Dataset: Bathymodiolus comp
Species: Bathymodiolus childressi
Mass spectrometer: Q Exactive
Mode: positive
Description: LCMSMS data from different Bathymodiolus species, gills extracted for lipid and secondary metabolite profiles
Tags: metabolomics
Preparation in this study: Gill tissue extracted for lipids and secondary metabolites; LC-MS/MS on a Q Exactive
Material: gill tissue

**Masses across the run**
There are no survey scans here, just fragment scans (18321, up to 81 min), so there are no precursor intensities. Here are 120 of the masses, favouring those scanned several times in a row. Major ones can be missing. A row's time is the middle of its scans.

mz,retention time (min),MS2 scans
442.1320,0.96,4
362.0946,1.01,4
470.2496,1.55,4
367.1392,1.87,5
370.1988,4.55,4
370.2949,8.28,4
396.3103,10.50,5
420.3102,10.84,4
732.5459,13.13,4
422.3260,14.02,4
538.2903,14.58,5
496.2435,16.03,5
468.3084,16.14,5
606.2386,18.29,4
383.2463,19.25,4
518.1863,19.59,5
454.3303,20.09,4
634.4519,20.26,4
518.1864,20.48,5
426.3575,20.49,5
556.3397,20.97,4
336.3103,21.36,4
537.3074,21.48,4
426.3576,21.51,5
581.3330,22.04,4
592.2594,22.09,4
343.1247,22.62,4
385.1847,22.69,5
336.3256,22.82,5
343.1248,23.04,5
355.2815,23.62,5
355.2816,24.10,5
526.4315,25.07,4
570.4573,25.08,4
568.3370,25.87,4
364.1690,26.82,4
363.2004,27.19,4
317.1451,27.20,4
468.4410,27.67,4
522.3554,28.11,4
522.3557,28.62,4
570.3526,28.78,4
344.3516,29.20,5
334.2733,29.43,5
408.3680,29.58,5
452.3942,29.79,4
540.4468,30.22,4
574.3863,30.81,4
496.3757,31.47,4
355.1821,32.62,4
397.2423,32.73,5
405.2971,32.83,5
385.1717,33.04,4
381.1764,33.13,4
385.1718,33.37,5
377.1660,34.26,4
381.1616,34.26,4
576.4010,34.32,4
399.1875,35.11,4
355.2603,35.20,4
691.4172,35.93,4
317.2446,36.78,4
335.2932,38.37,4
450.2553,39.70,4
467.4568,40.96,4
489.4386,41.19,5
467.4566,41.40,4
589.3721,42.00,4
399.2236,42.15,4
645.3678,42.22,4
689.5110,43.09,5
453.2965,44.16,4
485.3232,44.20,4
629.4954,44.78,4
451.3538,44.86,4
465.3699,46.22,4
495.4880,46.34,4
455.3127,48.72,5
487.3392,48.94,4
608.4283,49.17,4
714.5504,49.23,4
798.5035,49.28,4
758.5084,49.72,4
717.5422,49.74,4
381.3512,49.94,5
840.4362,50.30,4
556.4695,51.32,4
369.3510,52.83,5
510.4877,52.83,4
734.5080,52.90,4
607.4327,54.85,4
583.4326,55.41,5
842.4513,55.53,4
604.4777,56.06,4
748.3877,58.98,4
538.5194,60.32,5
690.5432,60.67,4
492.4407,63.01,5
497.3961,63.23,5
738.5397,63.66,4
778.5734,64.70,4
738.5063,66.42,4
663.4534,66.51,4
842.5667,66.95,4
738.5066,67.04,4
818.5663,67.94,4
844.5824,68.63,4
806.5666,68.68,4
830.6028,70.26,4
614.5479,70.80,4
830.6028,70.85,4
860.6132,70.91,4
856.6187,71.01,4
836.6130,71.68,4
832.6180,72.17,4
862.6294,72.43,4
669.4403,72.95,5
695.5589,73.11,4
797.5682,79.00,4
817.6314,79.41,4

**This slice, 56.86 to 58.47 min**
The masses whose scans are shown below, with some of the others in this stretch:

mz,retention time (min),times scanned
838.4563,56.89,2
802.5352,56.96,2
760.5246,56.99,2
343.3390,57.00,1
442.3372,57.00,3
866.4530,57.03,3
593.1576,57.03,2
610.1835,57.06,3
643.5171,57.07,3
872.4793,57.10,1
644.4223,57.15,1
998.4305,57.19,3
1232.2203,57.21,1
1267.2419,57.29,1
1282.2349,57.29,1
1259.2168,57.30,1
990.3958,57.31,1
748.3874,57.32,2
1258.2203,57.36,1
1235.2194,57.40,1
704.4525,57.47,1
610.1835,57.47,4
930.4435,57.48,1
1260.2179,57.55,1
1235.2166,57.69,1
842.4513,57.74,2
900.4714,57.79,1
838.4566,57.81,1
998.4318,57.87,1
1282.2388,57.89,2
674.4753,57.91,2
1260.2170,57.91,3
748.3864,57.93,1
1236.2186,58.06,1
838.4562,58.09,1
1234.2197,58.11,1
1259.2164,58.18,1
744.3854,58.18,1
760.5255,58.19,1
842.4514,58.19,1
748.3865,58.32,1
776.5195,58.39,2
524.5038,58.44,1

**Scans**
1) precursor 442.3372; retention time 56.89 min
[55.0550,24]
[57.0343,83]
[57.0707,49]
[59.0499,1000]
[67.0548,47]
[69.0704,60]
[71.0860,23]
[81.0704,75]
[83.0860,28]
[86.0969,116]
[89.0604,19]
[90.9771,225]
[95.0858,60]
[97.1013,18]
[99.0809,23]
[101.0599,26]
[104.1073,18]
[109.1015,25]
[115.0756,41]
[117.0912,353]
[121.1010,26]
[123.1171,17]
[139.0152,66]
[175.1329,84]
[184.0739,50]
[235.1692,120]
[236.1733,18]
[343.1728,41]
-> Likely PPG (7), CC(O)COC(C)COC(C)COC(C)COC(C)COC(C)COC(C)CO or a close isomer (C21H44O8, [M+NH4]+). (p = 0.90). Class: Organooxygen compounds.
Structure candidates for C21H44O8 [M+NH4]+, most likely first:
- PPG (7), CC(O)COC(C)COC(C)COC(C)COC(C)COC(C)COC(C)CO 33%
- CC(O)COCC(C)OCC(C)OCC(C)OCC(C)OCC(C)OCC(C)O 6%
- something else 61%
Annotated peaks:
- 235.1692 C15H23O2+
- 175.1329 C9H19O3+
- 117.0912 C6H13O2+
- 115.0756 C6H11O2+
- 95.0858 C7H11+
- 81.0704 C6H9+
- 69.0704 C5H9+
- 67.0548 C5H7+
- 59.0499 C3H7O+
- 57.0707 C4H9+
- 57.0343 C3H5O+

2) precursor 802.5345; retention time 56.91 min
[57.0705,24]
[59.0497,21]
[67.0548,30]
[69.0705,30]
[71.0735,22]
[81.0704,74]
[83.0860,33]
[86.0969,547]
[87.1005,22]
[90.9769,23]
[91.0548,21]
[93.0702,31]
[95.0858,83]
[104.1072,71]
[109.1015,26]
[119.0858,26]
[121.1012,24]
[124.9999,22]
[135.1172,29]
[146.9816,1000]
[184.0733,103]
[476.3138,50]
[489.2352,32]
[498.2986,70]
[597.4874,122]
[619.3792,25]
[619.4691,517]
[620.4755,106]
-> Best ion formula, uncertain: C44H78NNaO8P+. (p = 0.78).
Annotated peaks:
- 619.4691 C32H69NaO7P+
- 146.9816 C2H5NaO4P+
- 104.1072 C5H14NO+
- 95.0858 C7H11+
- 86.0969 C5H12N+
- 81.0704 C6H9+

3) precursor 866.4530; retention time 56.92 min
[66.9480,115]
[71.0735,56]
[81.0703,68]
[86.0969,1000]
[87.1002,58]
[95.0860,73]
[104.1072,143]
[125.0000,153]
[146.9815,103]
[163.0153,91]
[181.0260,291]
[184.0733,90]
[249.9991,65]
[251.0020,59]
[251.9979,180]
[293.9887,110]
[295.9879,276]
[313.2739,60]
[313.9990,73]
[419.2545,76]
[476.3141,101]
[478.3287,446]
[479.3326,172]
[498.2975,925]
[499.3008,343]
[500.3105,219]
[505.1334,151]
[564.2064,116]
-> Fragments with one fitting formula: 104.1072 C5H14NO+, 95.0860 C7H11+, 86.0969 C5H12N+, 81.0703 C6H9+.

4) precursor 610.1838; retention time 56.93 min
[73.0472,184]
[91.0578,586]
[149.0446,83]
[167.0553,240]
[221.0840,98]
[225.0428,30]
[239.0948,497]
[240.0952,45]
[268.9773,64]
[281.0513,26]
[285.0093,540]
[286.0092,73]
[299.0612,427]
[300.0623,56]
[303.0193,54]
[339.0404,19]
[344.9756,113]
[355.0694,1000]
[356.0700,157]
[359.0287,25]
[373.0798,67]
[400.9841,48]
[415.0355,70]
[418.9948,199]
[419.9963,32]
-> Likely siloxane background ion. (p = 0.95)

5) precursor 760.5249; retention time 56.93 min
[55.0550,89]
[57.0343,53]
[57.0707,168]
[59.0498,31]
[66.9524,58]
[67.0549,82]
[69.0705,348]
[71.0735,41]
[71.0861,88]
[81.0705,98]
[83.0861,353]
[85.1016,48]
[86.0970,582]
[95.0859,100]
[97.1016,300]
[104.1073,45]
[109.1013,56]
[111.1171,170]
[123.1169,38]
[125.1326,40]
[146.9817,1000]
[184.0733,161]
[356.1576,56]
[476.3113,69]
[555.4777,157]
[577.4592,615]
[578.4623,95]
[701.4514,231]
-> Likely formula C42H76NO7P ([M+Na]+, ion C42H76NNaO7P+). (p = 0.83). Class: Glycerophospholipids.
Annotated peaks:
- 701.4514 C39H67NaO7P+
- 476.3113 C22H48NNaO6P+
- 146.9817 C2H5NaO4P+
- 111.1171 C8H15+
- 109.1013 C8H13+
- 104.1073 C5H14NO+
- 97.1016 C7H13+
- 95.0859 C7H11+
- 86.0970 C5H12N+
- 85.1016 C6H13+
- 83.0861 C6H11+
- 81.0705 C6H9+
- 71.0861 C5H11+
- 69.0705 C5H9+
- 67.0549 C5H7+
- 57.0707 C4H9+
- 57.0343 C3H5O+
- 55.0550 C4H7+

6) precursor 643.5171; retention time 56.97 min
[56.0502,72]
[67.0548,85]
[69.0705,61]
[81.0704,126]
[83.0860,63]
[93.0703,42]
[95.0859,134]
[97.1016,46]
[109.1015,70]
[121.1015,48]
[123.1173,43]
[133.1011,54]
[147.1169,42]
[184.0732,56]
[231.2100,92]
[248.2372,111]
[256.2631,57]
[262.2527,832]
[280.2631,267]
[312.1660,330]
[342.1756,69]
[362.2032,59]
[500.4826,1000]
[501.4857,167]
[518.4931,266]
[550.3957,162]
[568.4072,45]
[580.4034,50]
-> [M+H]+ of C36H71N2O5P; a weak lead is CCCCCCCCCC=CCCC=CC(O)C(COP(=O)(O)CCN)NC(=O)CCCCCCCCCCCCCCC or something close to it. (p = 0.52). Class: Sphingolipids.
Structure candidates for C36H71N2O5P [M+H]+, most likely first:
- CCCCCCCCCC=CCCC=CC(O)C(COP(=O)(O)CCN)NC(=O)CCCCCCCCCCCCCCC 27%
- something else 73%
Annotated peaks:
- 518.4931 C34H64NO2+
- 500.4826 C34H62NO+
- 262.2527 C18H32N+
- 248.2372 C17H30N+
- 184.0732 C5H15NO4P+
- 147.1169 C11H15+
- 133.1011 C10H13+
- 123.1173 C9H15+
- 121.1015 C9H13+
- 109.1015 C8H13+
- 97.1016 C7H13+
- 95.0859 C7H11+
- 93.0703 C7H9+
- 83.0860 C6H11+
- 81.0704 C6H9+
- 69.0705 C5H9+
- 67.0548 C5H7+
- 56.0502 C3H6N+

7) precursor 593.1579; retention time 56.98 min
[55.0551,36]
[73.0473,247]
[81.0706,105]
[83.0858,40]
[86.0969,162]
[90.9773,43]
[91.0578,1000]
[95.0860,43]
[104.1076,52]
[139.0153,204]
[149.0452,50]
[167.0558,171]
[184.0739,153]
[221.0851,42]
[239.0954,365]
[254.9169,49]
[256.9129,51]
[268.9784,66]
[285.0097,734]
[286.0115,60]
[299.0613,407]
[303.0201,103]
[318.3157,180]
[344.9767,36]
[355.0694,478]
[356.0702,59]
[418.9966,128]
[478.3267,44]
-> Likely siloxane background ion. (p = 0.95)

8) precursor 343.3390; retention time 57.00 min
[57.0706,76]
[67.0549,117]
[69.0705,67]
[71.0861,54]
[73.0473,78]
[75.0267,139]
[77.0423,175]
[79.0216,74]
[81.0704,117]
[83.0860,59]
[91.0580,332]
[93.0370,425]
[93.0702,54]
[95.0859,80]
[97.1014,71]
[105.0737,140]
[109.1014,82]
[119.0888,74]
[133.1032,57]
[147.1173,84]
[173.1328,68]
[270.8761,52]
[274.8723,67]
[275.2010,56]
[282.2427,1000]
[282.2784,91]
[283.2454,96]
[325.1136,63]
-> Fragments with one fitting formula: 109.1014 C8H13+, 97.1014 C7H13+, 95.0859 C7H11+, 93.0702 C7H9+, 83.0860 C6H11+, 81.0704 C6H9+, 71.0861 C5H11+, 69.0705 C5H9+, 67.0549 C5H7+, 57.0706 C4H9+.

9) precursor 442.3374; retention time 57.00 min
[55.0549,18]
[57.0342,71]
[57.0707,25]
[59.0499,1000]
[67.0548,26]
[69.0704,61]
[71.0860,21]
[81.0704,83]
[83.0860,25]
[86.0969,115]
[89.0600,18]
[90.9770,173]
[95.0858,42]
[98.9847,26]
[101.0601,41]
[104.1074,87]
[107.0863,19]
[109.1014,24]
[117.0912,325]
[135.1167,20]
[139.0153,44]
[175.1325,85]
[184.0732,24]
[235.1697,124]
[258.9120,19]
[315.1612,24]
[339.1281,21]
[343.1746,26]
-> Likely PPG (7), CC(O)COC(C)COC(C)COC(C)COC(C)COC(C)COC(C)CO or a close isomer (C21H44O8, [M+NH4]+). (p = 0.89). Class: Organooxygen compounds.
Structure candidates for C21H44O8 [M+NH4]+, most likely first:
- PPG (7), CC(O)COC(C)COC(C)COC(C)COC(C)COC(C)COC(C)CO 33%
- CC(O)COCC(C)OCC(C)OCC(C)OCC(C)OCC(C)OCC(C)O 6%
- something else 61%
Annotated peaks:
- 235.1697 C15H23O2+
- 175.1325 C9H19O3+
- 117.0912 C6H13O2+
- 101.0601 C5H9O2+
- 95.0858 C7H11+
- 81.0704 C6H9+
- 69.0704 C5H9+
- 59.0499 C3H7O+
- 57.0342 C3H5O+

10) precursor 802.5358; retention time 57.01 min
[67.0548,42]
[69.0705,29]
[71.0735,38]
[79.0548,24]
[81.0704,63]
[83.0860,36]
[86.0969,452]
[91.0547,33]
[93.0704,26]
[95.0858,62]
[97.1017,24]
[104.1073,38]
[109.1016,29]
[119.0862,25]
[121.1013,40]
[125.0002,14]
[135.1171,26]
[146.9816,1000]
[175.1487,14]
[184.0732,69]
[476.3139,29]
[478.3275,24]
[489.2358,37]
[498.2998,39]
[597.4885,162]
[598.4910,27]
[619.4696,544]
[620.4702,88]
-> Best ion formula, uncertain: C44H78NNaO8P+. (p = 0.78).
Annotated peaks:
- 146.9816 C2H5NaO4P+
- 95.0858 C7H11+
- 86.0969 C5H12N+
- 81.0704 C6H9+
- 67.0548 C5H7+

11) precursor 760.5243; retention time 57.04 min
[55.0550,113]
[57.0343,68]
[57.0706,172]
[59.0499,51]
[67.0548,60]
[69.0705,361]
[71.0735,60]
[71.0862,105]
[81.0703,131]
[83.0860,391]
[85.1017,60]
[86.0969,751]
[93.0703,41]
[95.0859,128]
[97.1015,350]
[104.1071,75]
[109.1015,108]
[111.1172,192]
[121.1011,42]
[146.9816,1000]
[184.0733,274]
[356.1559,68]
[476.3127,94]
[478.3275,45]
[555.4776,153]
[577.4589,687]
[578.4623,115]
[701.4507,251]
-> Likely formula C42H76NO7P ([M+Na]+, ion C42H76NNaO7P+). (p = 0.83). Class: Glycerophospholipids.
Annotated peaks:
- 478.3275 C22H50NNaO6P+
- 476.3127 C22H48NNaO6P+
- 146.9816 C2H5NaO4P+
- 121.1011 C9H13+
- 111.1172 C8H15+
- 109.1015 C8H13+
- 104.1071 C5H14NO+
- 97.1015 C7H13+
- 95.0859 C7H11+
- 93.0703 C7H9+
- 86.0969 C5H12N+
- 85.1017 C6H13+
- 83.0860 C6H11+
- 81.0703 C6H9+
- 71.0862 C5H11+
- 69.0705 C5H9+
- 67.0548 C5H7+
- 59.0499 C3H7O+
- 57.0706 C4H9+
- 57.0343 C3H5O+
- 55.0550 C4H7+

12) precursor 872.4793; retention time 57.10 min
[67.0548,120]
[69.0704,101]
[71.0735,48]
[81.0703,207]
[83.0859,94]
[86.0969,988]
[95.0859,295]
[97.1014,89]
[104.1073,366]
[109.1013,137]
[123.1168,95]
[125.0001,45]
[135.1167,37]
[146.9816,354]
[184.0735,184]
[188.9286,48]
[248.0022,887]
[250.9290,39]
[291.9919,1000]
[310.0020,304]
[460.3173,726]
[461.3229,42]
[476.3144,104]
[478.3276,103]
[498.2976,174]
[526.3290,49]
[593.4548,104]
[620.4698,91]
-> Fragments with one fitting formula: 123.1168 C9H15+, 109.1013 C8H13+, 104.1073 C5H14NO+, 97.1014 C7H13+, 95.0859 C7H11+, 86.0969 C5H12N+, 83.0859 C6H11+, 81.0703 C6H9+, 69.0704 C5H9+, 67.0548 C5H7+. Possible markers: 104.1073 (choline).

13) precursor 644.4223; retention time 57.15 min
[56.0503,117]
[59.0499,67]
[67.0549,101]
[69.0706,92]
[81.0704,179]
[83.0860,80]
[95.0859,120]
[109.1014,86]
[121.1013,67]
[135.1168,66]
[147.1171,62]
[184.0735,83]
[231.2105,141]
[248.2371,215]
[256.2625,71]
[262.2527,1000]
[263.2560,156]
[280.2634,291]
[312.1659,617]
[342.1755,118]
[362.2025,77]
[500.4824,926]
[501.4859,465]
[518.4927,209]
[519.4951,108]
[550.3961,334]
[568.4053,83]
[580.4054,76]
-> Fragments with one fitting formula: 147.1171 C11H15+, 135.1168 C10H15+, 121.1013 C9H13+, 109.1014 C8H13+, 95.0859 C7H11+, 83.0860 C6H11+, 81.0704 C6H9+, 69.0706 C5H9+, 67.0549 C5H7+, 59.0499 C3H7O+.

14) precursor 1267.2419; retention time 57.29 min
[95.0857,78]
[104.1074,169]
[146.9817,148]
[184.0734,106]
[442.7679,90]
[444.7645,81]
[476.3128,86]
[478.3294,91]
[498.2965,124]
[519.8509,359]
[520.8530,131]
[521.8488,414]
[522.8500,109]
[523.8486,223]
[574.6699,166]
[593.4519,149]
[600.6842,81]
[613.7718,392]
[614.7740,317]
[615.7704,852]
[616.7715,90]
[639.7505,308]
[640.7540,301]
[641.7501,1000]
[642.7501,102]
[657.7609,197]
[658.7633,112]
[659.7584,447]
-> Fragments with one fitting formula: 104.1074 C5H14NO+, 95.0857 C7H11+. Possible markers: 104.1074 (choline).

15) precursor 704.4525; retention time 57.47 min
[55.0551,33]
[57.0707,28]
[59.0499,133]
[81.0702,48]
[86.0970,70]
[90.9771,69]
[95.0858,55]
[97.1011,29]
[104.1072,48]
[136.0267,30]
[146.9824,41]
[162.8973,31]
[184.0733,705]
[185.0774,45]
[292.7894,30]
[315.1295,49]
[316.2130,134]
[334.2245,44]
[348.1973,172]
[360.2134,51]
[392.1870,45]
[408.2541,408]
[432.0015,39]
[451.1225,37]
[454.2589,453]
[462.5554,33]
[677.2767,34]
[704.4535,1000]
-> Fragments with one fitting formula: 104.1072 C5H14NO+, 95.0858 C7H11+, 86.0970 C5H12N+, 81.0702 C6H9+, 59.0499 C3H7O+.

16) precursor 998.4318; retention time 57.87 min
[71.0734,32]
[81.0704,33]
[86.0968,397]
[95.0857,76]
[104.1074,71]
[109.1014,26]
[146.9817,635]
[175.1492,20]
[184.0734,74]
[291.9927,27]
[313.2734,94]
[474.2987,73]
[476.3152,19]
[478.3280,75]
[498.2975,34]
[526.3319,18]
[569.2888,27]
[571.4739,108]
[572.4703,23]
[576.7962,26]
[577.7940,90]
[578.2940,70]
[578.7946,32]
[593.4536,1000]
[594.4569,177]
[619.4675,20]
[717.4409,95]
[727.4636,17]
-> Fragments with one fitting formula: 104.1074 C5H14NO+, 95.0857 C7H11+, 86.0968 C5H12N+.

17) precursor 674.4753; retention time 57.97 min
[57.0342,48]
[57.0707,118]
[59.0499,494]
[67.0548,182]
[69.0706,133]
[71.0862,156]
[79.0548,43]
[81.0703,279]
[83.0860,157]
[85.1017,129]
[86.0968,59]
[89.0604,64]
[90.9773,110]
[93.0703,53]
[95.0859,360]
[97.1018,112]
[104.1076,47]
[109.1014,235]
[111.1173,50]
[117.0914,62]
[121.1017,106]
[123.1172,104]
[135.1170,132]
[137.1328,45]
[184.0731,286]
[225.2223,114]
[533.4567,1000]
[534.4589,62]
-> Ion formula C36H69NO8P+; adduct and structure open. (p = 0.99).
Annotated peaks:
- 533.4567 C34H61O4+
- 225.2223 C15H29O+
- 184.0731 C5H15NO4P+
- 137.1328 C10H17+
- 135.1170 C10H15+
- 123.1172 C9H15+
- 121.1017 C9H13+
- 117.0914 C6H13O2+
- 111.1173 C8H15+
- 109.1014 C8H13+
- 104.1076 C5H14NO+
- 97.1018 C7H13+
- 95.0859 C7H11+
- 93.0703 C7H9+
- 86.0968 C5H12N+
- 85.1017 C6H13+
- 83.0860 C6H11+
- 81.0703 C6H9+
- 79.0548 C6H7+
- 71.0862 C5H11+
- 69.0706 C5H9+
- 67.0548 C5H7+
- 59.0499 C3H7O+
- 57.0707 C4H9+
- 57.0342 C3H5O+

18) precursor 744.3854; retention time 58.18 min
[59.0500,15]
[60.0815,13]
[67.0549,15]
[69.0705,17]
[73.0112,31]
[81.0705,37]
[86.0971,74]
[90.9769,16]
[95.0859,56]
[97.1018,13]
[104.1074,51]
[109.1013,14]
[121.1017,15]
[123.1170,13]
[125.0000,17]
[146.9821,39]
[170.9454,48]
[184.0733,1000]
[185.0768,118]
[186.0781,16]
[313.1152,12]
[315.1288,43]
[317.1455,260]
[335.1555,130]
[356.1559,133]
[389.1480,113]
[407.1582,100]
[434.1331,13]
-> Fragments with one fitting formula: 104.1074 C5H14NO+, 95.0859 C7H11+, 86.0971 C5H12N+.

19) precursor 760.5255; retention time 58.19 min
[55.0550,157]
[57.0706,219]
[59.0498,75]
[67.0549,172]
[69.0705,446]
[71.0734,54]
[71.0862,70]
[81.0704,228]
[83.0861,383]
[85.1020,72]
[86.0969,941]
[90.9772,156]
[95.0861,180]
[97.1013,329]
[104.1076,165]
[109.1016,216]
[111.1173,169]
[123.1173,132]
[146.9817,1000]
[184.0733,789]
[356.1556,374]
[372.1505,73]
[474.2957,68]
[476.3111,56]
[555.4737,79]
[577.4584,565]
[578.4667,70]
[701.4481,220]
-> Likely formula C42H76NO7P ([M+Na]+, ion C42H76NNaO7P+). (p = 0.82). Class: Glycerophospholipids.
Annotated peaks:
- 476.3111 C22H48NNaO6P+
- 474.2957 C22H46NNaO6P+
- 146.9817 C2H5NaO4P+
- 123.1173 C9H15+
- 111.1173 C8H15+
- 109.1016 C8H13+
- 104.1076 C5H14NO+
- 97.1013 C7H13+
- 95.0861 C7H11+
- 86.0969 C5H12N+
- 85.1020 C6H13+
- 83.0861 C6H11+
- 81.0704 C6H9+
- 71.0862 C5H11+
- 69.0705 C5H9+
- 67.0549 C5H7+
- 59.0498 C3H7O+
- 57.0706 C4H9+
- 55.0550 C4H7+

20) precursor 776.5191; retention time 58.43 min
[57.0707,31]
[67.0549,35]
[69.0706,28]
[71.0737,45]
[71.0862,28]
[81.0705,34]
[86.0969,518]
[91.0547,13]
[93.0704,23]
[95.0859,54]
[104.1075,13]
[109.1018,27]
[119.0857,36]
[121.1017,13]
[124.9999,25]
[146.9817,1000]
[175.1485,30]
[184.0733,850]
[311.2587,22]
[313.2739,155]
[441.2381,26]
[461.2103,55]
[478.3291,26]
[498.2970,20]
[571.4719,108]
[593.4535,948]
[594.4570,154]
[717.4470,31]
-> Likely formula C42H76NO8P ([M+Na]+, ion C42H76NNaO8P+). (p = 0.97). Class: Glycerophospholipids.
Annotated peaks:
- 313.2739 C19H37O3+
- 146.9817 C2H5NaO4P+
- 95.0859 C7H11+
- 86.0969 C5H12N+

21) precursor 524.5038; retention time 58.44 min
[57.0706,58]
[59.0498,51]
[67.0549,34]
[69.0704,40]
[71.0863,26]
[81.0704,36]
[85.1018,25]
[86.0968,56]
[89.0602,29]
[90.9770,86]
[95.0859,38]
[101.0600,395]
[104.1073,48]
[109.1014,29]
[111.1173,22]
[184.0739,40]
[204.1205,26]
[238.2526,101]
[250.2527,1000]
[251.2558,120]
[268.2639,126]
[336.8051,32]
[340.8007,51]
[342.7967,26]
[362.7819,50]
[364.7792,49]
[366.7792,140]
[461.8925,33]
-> Likely formula C33H65NO3 ([M+H]+, ion C33H66NO3+). (p = 0.83). Class: Sphingolipids.
Annotated peaks:
- 268.2639 C17H34NO+
- 250.2527 C17H32N+
- 104.1073 C5H14NO+
- 101.0600 C5H9O2+
- 86.0968 C5H12N+
- 69.0704 C5H9+
- 59.0498 C3H7O+
- 57.0706 C4H9+

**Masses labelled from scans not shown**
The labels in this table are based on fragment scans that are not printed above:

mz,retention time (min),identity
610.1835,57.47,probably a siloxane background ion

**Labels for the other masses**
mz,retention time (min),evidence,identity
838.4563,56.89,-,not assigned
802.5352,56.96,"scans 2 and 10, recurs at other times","tentatively C44H78NNaO8P+ (perhaps background, or a peak's tail)"
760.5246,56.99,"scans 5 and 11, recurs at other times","probably C42H76NO7P [M+Na]+ (perhaps background, or a peak's tail)"
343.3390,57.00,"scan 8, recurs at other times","not assigned (perhaps background, or a peak's tail)"
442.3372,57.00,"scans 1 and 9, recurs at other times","likely PPG (7) or an isomer, C21H44O8 [M+NH4]+, usually a lab contaminant (perhaps background, or a peak's tail)"
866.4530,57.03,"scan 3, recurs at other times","not assigned (perhaps background, or a peak's tail)"
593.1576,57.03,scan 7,probably a siloxane background ion
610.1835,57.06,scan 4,probably a siloxane background ion
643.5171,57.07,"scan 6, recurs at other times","tentatively CCCCCCCCCC=CCCC=CC(O)C(COP(=O)(O)CCN)NC(=O)CCCCCCCCCCCCCCC or an isomer, C36H71N2O5P [M+H]+ (perhaps background, or a peak's tail)"
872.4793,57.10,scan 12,not assigned
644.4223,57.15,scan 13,not assigned
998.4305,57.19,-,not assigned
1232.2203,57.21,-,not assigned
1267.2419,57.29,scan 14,not assigned
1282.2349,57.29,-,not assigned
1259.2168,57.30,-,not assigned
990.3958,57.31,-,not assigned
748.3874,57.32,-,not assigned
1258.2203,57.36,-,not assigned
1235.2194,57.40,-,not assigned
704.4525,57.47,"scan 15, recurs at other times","not assigned (perhaps background, or a peak's tail)"
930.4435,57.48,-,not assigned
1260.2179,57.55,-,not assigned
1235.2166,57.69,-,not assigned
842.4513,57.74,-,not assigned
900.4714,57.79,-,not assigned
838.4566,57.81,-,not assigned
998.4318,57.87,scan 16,not assigned
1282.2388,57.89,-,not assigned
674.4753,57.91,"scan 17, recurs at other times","C36H69NO8P+ (perhaps background, or a peak's tail)"
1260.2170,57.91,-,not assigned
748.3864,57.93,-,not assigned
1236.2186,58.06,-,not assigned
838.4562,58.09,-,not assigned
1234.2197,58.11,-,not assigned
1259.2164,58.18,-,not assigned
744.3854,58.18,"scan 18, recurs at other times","not assigned (perhaps background, or a peak's tail)"
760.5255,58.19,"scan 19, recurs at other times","probably C42H76NO7P [M+Na]+ (perhaps background, or a peak's tail)"
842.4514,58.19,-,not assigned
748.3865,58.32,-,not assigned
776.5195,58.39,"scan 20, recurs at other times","probably C42H76NO8P [M+Na]+ (perhaps background, or a peak's tail)"
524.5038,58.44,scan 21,probably C33H65NO3 [M+H]+